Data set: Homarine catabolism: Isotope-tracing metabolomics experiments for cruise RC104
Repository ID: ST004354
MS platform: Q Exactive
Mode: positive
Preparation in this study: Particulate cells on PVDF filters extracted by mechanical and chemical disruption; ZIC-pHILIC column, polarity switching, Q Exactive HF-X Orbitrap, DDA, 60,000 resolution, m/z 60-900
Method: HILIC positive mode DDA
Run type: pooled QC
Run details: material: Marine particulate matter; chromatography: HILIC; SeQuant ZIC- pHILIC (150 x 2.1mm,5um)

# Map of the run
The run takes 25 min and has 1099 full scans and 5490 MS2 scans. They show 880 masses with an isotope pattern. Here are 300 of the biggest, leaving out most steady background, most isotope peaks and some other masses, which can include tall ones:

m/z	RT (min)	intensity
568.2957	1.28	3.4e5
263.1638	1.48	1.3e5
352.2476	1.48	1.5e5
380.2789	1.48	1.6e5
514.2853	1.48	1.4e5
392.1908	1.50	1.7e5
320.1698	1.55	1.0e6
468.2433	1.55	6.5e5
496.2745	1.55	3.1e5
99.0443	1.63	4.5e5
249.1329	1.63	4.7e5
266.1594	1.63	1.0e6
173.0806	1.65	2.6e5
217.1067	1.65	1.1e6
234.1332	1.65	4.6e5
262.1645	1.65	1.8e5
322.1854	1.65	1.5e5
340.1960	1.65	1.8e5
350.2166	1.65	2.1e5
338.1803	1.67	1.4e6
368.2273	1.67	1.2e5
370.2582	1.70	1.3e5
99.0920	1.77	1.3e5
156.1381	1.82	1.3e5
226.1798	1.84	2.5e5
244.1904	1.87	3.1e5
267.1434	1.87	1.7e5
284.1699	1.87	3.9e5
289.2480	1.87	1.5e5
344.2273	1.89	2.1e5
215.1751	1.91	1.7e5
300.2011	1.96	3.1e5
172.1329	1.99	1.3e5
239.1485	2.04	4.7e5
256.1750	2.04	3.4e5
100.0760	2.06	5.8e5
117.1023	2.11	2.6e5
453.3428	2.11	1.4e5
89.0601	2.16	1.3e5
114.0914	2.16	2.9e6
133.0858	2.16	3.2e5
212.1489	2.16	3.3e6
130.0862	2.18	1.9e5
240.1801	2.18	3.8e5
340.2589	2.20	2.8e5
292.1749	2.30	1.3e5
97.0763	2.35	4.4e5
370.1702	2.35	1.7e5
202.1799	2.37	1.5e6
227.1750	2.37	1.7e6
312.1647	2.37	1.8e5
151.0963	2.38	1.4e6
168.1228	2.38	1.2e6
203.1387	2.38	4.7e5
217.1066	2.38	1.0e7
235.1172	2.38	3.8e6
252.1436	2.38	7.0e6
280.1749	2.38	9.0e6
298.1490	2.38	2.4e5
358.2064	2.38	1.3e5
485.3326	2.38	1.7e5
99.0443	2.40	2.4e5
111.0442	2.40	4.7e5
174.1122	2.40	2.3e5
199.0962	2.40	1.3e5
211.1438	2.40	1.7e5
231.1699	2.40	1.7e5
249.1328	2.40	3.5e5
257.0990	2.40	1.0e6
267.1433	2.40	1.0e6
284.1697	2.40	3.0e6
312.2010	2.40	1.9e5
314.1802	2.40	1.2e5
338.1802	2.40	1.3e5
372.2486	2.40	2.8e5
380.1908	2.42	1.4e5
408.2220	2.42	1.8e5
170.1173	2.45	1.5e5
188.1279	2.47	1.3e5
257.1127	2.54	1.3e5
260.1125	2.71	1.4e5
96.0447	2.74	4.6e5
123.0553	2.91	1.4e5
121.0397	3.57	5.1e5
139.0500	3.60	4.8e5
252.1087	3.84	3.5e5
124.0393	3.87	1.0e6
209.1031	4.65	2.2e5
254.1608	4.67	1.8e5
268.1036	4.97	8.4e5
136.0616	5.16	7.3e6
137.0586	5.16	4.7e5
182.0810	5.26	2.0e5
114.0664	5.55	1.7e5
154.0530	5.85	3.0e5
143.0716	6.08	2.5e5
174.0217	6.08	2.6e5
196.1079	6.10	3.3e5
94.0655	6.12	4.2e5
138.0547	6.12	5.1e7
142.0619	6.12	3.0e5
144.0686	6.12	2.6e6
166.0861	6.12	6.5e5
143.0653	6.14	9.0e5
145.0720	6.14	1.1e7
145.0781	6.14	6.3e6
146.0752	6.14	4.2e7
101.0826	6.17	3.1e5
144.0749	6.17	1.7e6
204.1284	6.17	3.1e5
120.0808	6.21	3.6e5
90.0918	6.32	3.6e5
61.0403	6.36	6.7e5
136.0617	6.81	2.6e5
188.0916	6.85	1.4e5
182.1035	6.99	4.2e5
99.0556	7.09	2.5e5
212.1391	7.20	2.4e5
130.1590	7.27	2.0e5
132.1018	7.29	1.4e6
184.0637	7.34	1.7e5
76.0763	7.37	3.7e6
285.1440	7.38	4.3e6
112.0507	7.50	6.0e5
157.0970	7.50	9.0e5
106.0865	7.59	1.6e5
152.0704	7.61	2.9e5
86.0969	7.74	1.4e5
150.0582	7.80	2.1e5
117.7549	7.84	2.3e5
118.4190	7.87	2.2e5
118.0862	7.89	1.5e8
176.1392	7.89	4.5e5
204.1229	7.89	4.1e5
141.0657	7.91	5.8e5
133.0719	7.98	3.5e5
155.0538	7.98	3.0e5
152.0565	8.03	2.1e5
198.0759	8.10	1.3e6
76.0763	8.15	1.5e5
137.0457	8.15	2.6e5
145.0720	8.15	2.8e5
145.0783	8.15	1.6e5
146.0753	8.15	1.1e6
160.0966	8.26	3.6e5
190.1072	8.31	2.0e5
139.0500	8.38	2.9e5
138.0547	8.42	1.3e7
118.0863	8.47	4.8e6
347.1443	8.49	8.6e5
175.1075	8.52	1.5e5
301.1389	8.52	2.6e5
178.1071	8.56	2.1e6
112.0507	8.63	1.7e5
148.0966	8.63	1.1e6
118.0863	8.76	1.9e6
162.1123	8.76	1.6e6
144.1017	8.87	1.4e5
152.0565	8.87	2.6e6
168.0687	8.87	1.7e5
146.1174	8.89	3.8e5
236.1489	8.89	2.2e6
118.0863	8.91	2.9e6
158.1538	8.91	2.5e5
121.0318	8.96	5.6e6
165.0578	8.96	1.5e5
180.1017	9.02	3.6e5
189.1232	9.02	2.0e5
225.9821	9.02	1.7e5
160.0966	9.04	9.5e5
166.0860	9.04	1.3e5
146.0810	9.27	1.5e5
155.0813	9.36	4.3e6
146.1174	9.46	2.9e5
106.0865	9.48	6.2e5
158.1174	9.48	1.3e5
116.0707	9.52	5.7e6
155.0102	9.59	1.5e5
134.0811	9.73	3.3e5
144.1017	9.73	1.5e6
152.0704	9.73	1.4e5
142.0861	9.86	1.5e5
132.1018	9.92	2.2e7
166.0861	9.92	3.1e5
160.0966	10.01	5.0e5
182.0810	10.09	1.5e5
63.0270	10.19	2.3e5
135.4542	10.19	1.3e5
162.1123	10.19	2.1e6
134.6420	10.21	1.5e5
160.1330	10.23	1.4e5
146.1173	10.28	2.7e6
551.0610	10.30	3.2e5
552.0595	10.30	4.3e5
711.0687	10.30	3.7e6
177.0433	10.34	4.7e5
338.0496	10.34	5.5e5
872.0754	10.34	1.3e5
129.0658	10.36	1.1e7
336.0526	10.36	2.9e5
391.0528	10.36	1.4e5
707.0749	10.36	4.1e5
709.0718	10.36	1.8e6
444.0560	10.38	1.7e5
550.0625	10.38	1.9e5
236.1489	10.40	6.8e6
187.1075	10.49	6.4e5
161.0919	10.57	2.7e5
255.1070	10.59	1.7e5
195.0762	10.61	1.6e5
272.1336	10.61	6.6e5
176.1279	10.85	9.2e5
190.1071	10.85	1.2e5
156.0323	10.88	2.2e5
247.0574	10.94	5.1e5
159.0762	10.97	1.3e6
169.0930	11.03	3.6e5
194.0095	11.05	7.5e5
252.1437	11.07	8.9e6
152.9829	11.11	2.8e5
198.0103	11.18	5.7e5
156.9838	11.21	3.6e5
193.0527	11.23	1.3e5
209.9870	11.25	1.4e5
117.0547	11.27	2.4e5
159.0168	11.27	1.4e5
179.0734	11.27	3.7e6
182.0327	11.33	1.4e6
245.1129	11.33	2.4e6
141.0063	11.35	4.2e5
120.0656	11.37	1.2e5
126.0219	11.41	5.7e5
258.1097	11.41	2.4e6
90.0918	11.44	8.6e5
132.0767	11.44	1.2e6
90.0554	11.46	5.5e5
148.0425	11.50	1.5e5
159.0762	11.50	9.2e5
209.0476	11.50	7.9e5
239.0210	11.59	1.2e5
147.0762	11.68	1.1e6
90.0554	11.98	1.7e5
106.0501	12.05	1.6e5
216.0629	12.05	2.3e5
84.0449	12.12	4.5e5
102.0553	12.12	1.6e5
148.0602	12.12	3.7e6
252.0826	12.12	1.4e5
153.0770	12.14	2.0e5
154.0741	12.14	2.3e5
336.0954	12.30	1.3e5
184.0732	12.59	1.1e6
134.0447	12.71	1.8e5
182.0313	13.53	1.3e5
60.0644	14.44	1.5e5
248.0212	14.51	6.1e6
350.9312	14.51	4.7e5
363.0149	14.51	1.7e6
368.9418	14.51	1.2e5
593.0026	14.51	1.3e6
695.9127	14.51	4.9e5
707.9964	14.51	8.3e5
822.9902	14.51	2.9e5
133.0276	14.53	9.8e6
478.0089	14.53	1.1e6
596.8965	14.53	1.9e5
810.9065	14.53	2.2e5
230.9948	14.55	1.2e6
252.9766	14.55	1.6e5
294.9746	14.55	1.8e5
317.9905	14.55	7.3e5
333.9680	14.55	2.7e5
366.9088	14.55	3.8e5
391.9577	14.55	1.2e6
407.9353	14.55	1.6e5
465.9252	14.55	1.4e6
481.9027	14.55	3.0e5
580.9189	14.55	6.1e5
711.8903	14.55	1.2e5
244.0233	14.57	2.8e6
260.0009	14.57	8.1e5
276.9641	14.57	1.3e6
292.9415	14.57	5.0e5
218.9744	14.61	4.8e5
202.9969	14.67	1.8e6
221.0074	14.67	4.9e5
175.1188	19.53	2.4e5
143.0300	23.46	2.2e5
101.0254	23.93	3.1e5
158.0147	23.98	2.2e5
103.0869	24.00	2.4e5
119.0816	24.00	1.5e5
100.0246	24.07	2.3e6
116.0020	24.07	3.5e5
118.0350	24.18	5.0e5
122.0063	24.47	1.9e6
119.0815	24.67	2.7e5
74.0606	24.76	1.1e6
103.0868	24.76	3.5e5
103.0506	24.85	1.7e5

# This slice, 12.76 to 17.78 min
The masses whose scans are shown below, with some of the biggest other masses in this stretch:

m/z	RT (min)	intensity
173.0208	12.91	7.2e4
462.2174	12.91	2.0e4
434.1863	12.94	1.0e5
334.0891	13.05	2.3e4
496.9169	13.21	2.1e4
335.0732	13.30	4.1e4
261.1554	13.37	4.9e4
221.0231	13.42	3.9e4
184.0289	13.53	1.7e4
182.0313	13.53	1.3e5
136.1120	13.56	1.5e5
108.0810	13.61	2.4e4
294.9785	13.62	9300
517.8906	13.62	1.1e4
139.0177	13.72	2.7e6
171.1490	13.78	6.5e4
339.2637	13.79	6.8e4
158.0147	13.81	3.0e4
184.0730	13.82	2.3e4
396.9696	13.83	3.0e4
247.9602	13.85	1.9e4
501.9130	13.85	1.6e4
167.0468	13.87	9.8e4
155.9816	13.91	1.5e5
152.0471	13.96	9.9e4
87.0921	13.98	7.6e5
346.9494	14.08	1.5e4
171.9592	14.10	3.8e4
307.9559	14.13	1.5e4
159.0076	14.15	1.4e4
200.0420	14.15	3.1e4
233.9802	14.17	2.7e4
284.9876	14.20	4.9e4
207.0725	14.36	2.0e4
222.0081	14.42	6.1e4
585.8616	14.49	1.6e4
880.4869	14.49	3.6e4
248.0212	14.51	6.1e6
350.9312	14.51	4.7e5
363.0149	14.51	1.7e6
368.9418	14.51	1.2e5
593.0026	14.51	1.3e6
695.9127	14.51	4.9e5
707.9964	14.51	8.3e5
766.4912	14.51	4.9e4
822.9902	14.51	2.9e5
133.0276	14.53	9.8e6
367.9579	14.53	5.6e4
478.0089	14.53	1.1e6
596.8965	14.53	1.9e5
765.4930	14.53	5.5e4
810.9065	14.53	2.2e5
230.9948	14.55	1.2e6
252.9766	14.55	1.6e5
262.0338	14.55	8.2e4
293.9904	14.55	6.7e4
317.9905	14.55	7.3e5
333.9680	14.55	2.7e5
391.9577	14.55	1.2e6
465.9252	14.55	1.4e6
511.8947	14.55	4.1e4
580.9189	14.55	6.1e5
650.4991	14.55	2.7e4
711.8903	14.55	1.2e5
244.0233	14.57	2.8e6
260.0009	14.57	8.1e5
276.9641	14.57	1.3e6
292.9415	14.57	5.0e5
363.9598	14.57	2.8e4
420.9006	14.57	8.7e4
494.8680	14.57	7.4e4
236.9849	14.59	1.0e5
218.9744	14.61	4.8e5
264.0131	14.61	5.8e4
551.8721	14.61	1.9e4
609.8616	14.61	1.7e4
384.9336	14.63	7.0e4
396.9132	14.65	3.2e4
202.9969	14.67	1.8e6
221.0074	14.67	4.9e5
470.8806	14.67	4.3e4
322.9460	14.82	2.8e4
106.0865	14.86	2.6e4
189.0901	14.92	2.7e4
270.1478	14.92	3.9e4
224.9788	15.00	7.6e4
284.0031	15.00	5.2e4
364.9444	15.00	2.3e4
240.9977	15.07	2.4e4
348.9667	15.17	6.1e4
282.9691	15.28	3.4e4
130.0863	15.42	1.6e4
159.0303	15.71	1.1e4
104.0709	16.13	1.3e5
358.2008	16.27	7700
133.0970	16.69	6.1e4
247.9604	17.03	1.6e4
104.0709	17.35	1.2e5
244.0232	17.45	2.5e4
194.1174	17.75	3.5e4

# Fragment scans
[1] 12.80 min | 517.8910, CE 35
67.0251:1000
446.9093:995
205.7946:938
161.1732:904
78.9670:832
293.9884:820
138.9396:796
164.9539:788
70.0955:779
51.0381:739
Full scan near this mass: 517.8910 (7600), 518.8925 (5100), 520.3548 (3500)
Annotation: Likely inorganic or metal-containing ion.

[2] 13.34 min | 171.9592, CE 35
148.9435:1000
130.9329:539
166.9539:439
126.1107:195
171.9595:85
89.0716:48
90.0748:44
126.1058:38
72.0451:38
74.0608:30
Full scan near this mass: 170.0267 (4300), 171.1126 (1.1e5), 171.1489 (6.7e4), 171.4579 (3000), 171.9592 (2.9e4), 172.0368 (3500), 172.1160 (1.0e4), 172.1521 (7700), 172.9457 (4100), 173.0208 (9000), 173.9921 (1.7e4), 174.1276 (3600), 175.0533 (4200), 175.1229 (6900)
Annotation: Likely inorganic or metal-containing ion.

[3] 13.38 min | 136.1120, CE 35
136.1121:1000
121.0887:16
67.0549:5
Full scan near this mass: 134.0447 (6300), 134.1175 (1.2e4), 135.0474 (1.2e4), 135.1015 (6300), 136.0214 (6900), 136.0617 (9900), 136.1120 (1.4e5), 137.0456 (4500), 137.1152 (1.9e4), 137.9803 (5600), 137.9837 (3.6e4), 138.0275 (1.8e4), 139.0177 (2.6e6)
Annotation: Ion formula C9H14N+; adduct and structure open.
Annotated peaks: m/z 67.0549 C5H7+; m/z 121.0887 C8H11N+•; m/z 136.1121 C9H14N+ (precursor)

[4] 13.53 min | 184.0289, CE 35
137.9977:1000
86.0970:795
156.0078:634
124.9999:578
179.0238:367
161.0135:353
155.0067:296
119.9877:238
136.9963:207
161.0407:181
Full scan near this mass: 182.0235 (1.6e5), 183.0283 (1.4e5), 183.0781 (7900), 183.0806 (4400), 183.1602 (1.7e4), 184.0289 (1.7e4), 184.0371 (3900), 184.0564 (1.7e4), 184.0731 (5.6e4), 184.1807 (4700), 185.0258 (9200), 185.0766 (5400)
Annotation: Probably not a sample metabolite as such: iron adduct ion, FeC6H12N2O+. This scan alone may not settle the call. The spectrum may be mixed.

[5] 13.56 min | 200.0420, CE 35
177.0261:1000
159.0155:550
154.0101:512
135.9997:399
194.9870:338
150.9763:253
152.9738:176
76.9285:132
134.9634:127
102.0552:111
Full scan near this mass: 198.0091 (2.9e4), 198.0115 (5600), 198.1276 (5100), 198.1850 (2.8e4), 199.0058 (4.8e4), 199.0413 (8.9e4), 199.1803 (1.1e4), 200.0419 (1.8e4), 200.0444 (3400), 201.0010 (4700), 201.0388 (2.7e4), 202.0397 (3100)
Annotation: No annotation.

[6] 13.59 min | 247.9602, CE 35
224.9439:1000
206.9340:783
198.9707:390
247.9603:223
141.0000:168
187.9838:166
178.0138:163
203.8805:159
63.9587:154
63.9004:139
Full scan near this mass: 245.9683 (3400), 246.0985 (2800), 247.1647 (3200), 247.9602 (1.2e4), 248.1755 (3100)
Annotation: Likely inorganic or metal-containing ion.

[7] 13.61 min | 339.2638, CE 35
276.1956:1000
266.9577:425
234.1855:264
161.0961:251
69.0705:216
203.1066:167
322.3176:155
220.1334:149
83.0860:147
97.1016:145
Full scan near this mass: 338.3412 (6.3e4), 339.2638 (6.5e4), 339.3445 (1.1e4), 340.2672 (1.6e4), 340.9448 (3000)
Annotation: Ion formula probably C19H35N2O3+.
Annotated peaks: m/z 69.0705 C5H9+; m/z 83.0860 C6H11+; m/z 97.1016 C7H13+; m/z 161.0961 C11H13O+; m/z 234.1855 C15H24NO+; m/z 276.1956 C17H26NO2+

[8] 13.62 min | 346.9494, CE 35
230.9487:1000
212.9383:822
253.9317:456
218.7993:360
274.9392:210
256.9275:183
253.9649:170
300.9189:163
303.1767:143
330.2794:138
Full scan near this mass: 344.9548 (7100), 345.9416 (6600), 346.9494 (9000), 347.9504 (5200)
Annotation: Likely inorganic or metal-containing ion.

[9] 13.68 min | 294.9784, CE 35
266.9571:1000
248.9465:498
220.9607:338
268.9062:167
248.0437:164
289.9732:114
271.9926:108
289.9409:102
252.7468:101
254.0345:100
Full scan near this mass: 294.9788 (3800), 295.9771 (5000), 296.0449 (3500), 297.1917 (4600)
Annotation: Likely inorganic or metal-containing ion.

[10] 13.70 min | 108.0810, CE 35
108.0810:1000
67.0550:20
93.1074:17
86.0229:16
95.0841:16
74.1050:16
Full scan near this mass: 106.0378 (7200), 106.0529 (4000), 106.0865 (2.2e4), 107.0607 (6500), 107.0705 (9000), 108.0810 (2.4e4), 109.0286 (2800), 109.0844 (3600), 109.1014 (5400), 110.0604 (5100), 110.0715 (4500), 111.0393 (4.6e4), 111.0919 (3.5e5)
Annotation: Ion formula probably C7H10N+.

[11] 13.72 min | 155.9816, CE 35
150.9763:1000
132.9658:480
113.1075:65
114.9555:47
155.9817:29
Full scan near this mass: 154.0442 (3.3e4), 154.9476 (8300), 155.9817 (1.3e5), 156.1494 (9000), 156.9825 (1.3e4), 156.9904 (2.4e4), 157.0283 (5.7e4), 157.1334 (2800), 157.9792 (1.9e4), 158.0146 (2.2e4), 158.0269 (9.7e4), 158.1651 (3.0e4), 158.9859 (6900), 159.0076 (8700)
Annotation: Likely inorganic or metal-containing ion.

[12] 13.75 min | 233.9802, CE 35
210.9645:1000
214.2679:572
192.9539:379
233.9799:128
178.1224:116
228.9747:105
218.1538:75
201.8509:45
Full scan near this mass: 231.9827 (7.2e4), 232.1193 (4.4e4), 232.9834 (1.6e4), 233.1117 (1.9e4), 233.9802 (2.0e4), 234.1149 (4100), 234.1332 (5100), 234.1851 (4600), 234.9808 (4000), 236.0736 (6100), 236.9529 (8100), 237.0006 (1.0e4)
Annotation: Likely inorganic or metal-containing ion.

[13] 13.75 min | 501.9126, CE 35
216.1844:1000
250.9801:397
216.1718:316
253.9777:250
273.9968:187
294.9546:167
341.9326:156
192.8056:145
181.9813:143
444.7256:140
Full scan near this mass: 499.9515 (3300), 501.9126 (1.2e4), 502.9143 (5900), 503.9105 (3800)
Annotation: Likely inorganic or metal-containing ion. This scan alone may not settle the call.

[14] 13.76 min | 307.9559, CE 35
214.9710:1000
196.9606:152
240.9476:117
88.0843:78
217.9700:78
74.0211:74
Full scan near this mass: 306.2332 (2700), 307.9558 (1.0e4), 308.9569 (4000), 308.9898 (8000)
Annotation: Likely inorganic or metal-containing ion.

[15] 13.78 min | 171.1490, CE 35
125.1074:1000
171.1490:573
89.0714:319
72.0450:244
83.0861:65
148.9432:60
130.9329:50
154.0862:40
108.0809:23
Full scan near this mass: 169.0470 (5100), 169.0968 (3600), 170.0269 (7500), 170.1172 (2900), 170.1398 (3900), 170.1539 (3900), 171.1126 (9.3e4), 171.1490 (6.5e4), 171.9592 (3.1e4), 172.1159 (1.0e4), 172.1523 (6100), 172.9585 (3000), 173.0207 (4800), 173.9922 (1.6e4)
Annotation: Ion C9H19N2O+, likely [M+H]+ of C9H18N2O; structure open. The spectrum may be mixed.
Annotated peaks: m/z 72.0450 C3H6NO+; m/z 83.0861 C6H11+; m/z 89.0714 C3H9N2O+; m/z 125.1074 C7H13N2+; m/z 171.1490 C9H19N2O+ (precursor)

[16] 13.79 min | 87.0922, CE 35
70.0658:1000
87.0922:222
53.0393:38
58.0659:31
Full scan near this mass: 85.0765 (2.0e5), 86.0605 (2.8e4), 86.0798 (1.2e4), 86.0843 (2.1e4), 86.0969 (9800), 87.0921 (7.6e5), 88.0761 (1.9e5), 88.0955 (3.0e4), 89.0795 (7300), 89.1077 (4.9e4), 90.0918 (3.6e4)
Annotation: Ion C4H11N2+, likely [M+H]+ of C4H10N2; structure open.
Annotated peaks: m/z 70.0658 C4H8N+; m/z 87.0922 C4H11N2+ (precursor)

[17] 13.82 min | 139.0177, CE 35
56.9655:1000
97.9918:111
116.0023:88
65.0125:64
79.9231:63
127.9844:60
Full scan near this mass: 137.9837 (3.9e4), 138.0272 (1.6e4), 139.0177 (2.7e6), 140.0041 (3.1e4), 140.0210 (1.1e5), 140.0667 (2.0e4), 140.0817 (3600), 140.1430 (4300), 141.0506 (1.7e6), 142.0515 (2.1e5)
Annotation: Likely inorganic or metal-containing ion. This scan alone may not settle the call.

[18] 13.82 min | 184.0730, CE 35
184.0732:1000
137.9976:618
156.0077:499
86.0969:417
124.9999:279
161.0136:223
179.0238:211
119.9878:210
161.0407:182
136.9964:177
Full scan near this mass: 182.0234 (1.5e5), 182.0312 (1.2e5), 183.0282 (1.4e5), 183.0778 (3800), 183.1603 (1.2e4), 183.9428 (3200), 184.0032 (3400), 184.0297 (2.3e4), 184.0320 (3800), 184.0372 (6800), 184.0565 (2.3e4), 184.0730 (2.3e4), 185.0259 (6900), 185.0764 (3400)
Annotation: Ion formula C5H15NO4P+; adduct and structure open. This scan alone may not settle the call. Much of the strong signal is not assigned to this ion. The spectrum may be mixed.

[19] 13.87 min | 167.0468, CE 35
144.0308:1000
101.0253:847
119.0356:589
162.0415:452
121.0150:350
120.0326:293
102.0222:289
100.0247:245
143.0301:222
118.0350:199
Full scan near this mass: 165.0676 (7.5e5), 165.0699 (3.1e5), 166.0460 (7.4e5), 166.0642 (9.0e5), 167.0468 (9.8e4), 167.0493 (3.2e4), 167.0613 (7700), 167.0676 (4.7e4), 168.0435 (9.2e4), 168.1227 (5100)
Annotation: Ion formula probably C5H12O4P+. This ion alone may not settle the call. Much of the strong signal is not assigned to this ion. The spectrum may be mixed.

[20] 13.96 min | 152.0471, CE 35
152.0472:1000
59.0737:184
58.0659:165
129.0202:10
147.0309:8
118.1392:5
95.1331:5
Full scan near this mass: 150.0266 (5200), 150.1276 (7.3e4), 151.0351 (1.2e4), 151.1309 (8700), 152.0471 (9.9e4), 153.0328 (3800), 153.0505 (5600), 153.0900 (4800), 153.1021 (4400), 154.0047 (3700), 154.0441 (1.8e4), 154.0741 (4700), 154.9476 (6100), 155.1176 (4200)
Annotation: Ion C6H11KNO+, likely [M+K]+ of C6H11NO; structure open. This ion alone may not settle the call.
Annotated peaks: m/z 58.0659 C3H8N+; m/z 152.0472 C6H11KNO+ (precursor)

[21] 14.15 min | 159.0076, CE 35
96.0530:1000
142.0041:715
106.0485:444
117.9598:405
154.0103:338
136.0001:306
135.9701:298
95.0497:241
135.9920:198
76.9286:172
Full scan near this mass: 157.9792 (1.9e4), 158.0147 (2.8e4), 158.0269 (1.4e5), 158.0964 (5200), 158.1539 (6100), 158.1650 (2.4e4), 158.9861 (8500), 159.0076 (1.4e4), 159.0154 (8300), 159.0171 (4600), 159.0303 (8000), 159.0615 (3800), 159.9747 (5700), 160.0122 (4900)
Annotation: Not annotated. The spectrum may be mixed.

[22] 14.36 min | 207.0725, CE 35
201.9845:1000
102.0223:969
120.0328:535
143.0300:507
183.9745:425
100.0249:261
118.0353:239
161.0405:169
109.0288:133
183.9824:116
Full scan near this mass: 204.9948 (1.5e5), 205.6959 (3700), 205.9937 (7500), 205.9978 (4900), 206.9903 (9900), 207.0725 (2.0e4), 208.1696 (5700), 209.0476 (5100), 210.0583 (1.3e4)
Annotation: Small ions: 109.0288 C6H5O2+.

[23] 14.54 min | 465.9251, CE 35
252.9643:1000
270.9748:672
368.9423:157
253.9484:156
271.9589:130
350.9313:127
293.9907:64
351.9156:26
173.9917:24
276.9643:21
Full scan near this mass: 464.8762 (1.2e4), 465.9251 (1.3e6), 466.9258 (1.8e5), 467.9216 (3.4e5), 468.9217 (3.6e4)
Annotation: Likely inorganic or metal-containing ion.

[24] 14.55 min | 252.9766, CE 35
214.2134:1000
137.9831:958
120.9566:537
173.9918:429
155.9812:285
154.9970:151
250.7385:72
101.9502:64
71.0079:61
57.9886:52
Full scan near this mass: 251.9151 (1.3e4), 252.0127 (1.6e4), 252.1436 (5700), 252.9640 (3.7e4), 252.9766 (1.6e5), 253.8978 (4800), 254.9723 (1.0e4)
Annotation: Likely inorganic or metal-containing ion.

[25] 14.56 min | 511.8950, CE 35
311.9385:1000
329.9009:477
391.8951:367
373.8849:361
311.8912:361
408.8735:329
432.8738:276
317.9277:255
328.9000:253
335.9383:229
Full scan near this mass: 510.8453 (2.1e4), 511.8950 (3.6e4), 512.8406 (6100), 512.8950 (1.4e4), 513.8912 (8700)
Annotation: Likely inorganic or metal-containing ion.

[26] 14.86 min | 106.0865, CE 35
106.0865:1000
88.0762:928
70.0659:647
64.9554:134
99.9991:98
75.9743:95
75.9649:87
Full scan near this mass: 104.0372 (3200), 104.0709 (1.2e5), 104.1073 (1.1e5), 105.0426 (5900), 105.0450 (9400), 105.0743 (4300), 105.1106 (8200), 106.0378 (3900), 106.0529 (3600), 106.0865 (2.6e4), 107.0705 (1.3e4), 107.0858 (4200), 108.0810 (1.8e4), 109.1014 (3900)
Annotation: C4H11NO2, seen as [M+H]+; assigned to Diethanolamine, OCCNCCO. Class: Organonitrogen compounds.
Ranked candidates for C4H11NO2 [M+H]+: Diethanolamine, OCCNCCO (95%); none of these (5%)
Annotated peaks: m/z 70.0659 C4H8N+; m/z 88.0762 C4H10NO+; m/z 106.0865 C4H12NO2+ (precursor)

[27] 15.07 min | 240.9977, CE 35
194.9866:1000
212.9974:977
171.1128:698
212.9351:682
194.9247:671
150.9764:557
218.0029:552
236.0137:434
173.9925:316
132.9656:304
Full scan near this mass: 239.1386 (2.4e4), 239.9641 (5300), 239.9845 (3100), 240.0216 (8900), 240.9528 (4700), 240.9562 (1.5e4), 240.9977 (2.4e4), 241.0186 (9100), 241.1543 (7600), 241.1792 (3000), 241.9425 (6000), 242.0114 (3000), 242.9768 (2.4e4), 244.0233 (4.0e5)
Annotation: Unassigned. The spectrum may be mixed.

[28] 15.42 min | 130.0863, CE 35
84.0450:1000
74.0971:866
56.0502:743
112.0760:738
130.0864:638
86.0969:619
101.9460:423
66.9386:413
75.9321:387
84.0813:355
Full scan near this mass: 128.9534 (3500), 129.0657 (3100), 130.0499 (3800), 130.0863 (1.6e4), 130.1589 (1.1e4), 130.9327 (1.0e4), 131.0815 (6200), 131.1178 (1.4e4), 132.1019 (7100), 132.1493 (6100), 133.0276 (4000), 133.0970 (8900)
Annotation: Ion formula C6H12NO2+; adduct and structure open.
Annotated peaks: m/z 56.0502 C3H6N+; m/z 74.0971 C4H12N+; m/z 84.0450 C4H6NO+; m/z 84.0813 C5H10N+; m/z 86.0969 C5H12N+; m/z 112.0760 C6H10NO+; m/z 130.0864 C6H12NO2+ (precursor)

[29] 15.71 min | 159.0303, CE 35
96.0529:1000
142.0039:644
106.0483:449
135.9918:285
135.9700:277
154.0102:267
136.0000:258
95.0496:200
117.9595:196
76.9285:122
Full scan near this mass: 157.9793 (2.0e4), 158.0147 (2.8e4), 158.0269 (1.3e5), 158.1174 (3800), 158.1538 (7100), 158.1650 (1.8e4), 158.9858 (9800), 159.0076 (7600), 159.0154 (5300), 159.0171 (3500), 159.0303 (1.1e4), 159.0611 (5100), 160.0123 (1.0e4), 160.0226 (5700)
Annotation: Ion formula C6H8NO2S+; adduct and structure open. The selected precursor is its M+1 isotope peak. The spectrum may be mixed.

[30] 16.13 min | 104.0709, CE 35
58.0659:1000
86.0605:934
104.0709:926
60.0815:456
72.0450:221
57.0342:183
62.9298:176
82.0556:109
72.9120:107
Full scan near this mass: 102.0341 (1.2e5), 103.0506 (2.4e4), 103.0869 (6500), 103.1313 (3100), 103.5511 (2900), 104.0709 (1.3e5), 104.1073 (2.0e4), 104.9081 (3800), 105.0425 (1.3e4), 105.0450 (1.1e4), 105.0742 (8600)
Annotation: Ion C4H10NO2+, likely [M+H]+ of C4H9NO2; structure open. Class: Carboxylic acids and derivatives.
Ranked candidates for C4H9NO2 [M+H]+: 3-aminoisobutanoic acid, CC(CN)C(=O)O (46%); none of these (54%)
Annotated peaks: m/z 57.0342 C3H5O+; m/z 58.0659 C3H8N+; m/z 60.0815 C3H10N+; m/z 72.0450 C3H6NO+; m/z 86.0605 C4H8NO+; m/z 104.0709 C4H10NO2+ (precursor)

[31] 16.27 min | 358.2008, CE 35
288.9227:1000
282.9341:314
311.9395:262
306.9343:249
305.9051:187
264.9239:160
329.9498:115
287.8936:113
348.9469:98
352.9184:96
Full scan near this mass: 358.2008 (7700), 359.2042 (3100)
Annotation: Ion formula probably C21H28NO4+. Much of the strong signal is not assigned to this ion.

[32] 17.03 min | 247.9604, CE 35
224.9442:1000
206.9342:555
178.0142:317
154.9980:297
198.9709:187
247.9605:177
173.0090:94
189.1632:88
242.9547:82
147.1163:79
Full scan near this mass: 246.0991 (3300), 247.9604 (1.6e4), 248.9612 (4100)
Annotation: Likely inorganic or metal-containing ion. This scan alone may not settle the call.

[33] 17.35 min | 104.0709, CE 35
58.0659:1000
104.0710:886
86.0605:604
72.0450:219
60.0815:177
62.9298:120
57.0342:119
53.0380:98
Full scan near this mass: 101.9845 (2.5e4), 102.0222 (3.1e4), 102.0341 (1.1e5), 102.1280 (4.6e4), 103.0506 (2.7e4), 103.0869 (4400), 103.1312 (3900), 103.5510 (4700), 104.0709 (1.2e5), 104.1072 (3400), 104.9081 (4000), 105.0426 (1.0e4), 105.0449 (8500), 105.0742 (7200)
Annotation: Ion C4H10NO2+, likely [M+H]+ of C4H9NO2; structure open.
Ranked candidates for C4H9NO2 [M+H]+: 3-aminoisobutanoic acid, CC(CN)C(=O)O (46%); none of these (54%)
Annotated peaks: m/z 57.0342 C3H5O+; m/z 58.0659 C3H8N+; m/z 60.0815 C3H10N+; m/z 72.0450 C3H6NO+; m/z 86.0605 C4H8NO+; m/z 104.0710 C4H10NO2+ (precursor)

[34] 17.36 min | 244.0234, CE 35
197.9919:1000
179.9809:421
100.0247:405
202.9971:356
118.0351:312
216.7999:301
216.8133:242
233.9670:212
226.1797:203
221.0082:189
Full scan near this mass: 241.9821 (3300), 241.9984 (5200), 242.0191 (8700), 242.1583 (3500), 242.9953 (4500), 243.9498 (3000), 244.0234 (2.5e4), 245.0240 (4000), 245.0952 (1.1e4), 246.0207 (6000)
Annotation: Unknown.

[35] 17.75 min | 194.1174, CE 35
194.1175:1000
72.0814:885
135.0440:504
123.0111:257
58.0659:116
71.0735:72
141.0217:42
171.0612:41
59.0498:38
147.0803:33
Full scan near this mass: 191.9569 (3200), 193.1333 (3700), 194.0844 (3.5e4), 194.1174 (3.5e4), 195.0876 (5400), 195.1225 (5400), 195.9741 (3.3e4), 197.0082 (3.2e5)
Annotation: Ion formula C11H16NO2+; adduct and structure open.
Ranked candidates for C11H15NO2 [M+H]+: 3,4-Methylenedioxy-N-methylamphetamine (MDMA), CNC(C)Cc1ccc2c(c1)OCO2 (12%); 1,3-Benzodioxolylbutanamine, CCC(N)Cc1ccc2c(c1)OCO2 (6%); 3,4-Methylenedioxyphentermine, CC(C)(N)Cc1ccc2c(c1)OCO2 (5%); none of these (77%)
Annotated peaks: m/z 58.0659 C3H8N+; m/z 59.0498 C3H7O+; m/z 72.0814 C4H10N+; m/z 135.0440 C8H7O2+; m/z 194.1175 C11H16NO2+ (precursor)

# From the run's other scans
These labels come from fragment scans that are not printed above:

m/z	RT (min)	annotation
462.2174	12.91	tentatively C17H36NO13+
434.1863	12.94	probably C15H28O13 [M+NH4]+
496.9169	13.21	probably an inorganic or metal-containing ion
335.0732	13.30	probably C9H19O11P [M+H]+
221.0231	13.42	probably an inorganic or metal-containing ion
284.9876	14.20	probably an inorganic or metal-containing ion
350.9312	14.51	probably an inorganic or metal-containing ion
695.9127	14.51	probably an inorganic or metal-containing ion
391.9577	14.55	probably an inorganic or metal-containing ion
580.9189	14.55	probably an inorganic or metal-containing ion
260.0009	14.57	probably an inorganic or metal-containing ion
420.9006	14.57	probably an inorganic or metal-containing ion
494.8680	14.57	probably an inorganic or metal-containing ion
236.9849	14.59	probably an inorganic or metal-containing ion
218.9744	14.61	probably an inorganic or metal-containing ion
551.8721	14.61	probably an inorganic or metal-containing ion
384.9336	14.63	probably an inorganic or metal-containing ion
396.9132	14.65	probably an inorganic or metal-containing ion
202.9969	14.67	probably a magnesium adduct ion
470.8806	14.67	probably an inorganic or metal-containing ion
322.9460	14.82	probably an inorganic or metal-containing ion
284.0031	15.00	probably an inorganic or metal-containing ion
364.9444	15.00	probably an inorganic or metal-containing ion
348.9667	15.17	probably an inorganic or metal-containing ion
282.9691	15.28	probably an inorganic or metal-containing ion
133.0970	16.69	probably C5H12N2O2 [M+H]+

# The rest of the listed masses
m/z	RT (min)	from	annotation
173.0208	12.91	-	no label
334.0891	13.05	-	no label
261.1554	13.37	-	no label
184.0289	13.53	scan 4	probably an iron adduct ion
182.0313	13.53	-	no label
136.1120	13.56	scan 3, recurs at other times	C9H14N+ (perhaps background, or a peak's tail)
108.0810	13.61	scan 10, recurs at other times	tentatively C7H10N+ (perhaps background, or a peak's tail)
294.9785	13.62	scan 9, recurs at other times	probably an inorganic or metal-containing ion (perhaps background, or a peak's tail)
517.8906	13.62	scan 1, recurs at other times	probably an inorganic or metal-containing ion (perhaps background, or a peak's tail)
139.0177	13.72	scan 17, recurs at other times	probably an inorganic or metal-containing ion (perhaps background, or a peak's tail)
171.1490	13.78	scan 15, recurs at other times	probably C9H18N2O [M+H]+ (the spectrum may be mixed) (perhaps background, or a peak's tail)
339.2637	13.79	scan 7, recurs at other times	tentatively C19H35N2O3+ (perhaps background, or a peak's tail)
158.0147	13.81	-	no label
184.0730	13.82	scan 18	probably C5H15NO4P+ (the spectrum may be mixed)
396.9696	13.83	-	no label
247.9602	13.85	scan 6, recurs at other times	probably an inorganic or metal-containing ion (perhaps background, or a peak's tail)
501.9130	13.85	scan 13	probably an inorganic or metal-containing ion
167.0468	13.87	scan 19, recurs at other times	tentatively C5H12O4P+ (the spectrum may be mixed) (perhaps background, or a peak's tail)
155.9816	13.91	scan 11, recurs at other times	probably an inorganic or metal-containing ion (perhaps background, or a peak's tail)
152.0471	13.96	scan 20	probably C6H11NO [M+K]+
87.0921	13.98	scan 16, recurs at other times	probably C4H10N2 [M+H]+ (perhaps background, or a peak's tail)
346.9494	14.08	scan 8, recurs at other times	probably an inorganic or metal-containing ion (perhaps background, or a peak's tail)
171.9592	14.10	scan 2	probably an inorganic or metal-containing ion
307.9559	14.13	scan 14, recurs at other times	probably an inorganic or metal-containing ion (perhaps background, or a peak's tail)
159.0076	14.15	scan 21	no label
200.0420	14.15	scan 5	no label
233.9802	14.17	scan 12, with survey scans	probably an isotope peak of 231.9827
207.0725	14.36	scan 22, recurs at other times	no label (perhaps background, or a peak's tail)
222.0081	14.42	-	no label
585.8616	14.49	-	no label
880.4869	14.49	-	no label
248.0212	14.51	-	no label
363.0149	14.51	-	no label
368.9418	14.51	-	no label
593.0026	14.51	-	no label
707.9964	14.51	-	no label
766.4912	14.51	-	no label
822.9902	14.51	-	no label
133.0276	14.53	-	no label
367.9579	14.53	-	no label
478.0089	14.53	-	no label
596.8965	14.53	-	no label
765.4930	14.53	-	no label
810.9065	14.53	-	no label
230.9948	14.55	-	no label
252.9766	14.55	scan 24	probably an inorganic or metal-containing ion
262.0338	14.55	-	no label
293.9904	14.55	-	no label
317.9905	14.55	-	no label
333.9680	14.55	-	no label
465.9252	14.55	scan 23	probably an inorganic or metal-containing ion
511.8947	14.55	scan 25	probably an inorganic or metal-containing ion
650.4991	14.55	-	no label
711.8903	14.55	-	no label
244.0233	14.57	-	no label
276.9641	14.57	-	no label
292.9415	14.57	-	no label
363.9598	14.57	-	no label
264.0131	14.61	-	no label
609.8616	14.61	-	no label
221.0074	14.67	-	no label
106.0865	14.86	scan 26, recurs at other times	Diethanolamine, C4H11NO2 [M+H]+, usually a lab contaminant (perhaps background, or a peak's tail)
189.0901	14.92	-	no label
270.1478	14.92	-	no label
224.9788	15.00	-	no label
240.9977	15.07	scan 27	no label
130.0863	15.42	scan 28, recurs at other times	C6H12NO2+ (perhaps background, or a peak's tail)
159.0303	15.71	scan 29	perhaps an isotope peak of C6H8NO2S+
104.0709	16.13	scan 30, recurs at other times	probably C4H9NO2 [M+H]+ (perhaps background, or a peak's tail)
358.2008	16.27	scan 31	tentatively C21H28NO4+ (the spectrum may be mixed)
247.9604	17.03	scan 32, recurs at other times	probably an inorganic or metal-containing ion (perhaps background, or a peak's tail)
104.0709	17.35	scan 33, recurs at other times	probably C4H9NO2 [M+H]+ (perhaps background, or a peak's tail)
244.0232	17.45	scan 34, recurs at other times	no label (perhaps background, or a peak's tail)
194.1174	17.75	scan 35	C11H16NO2+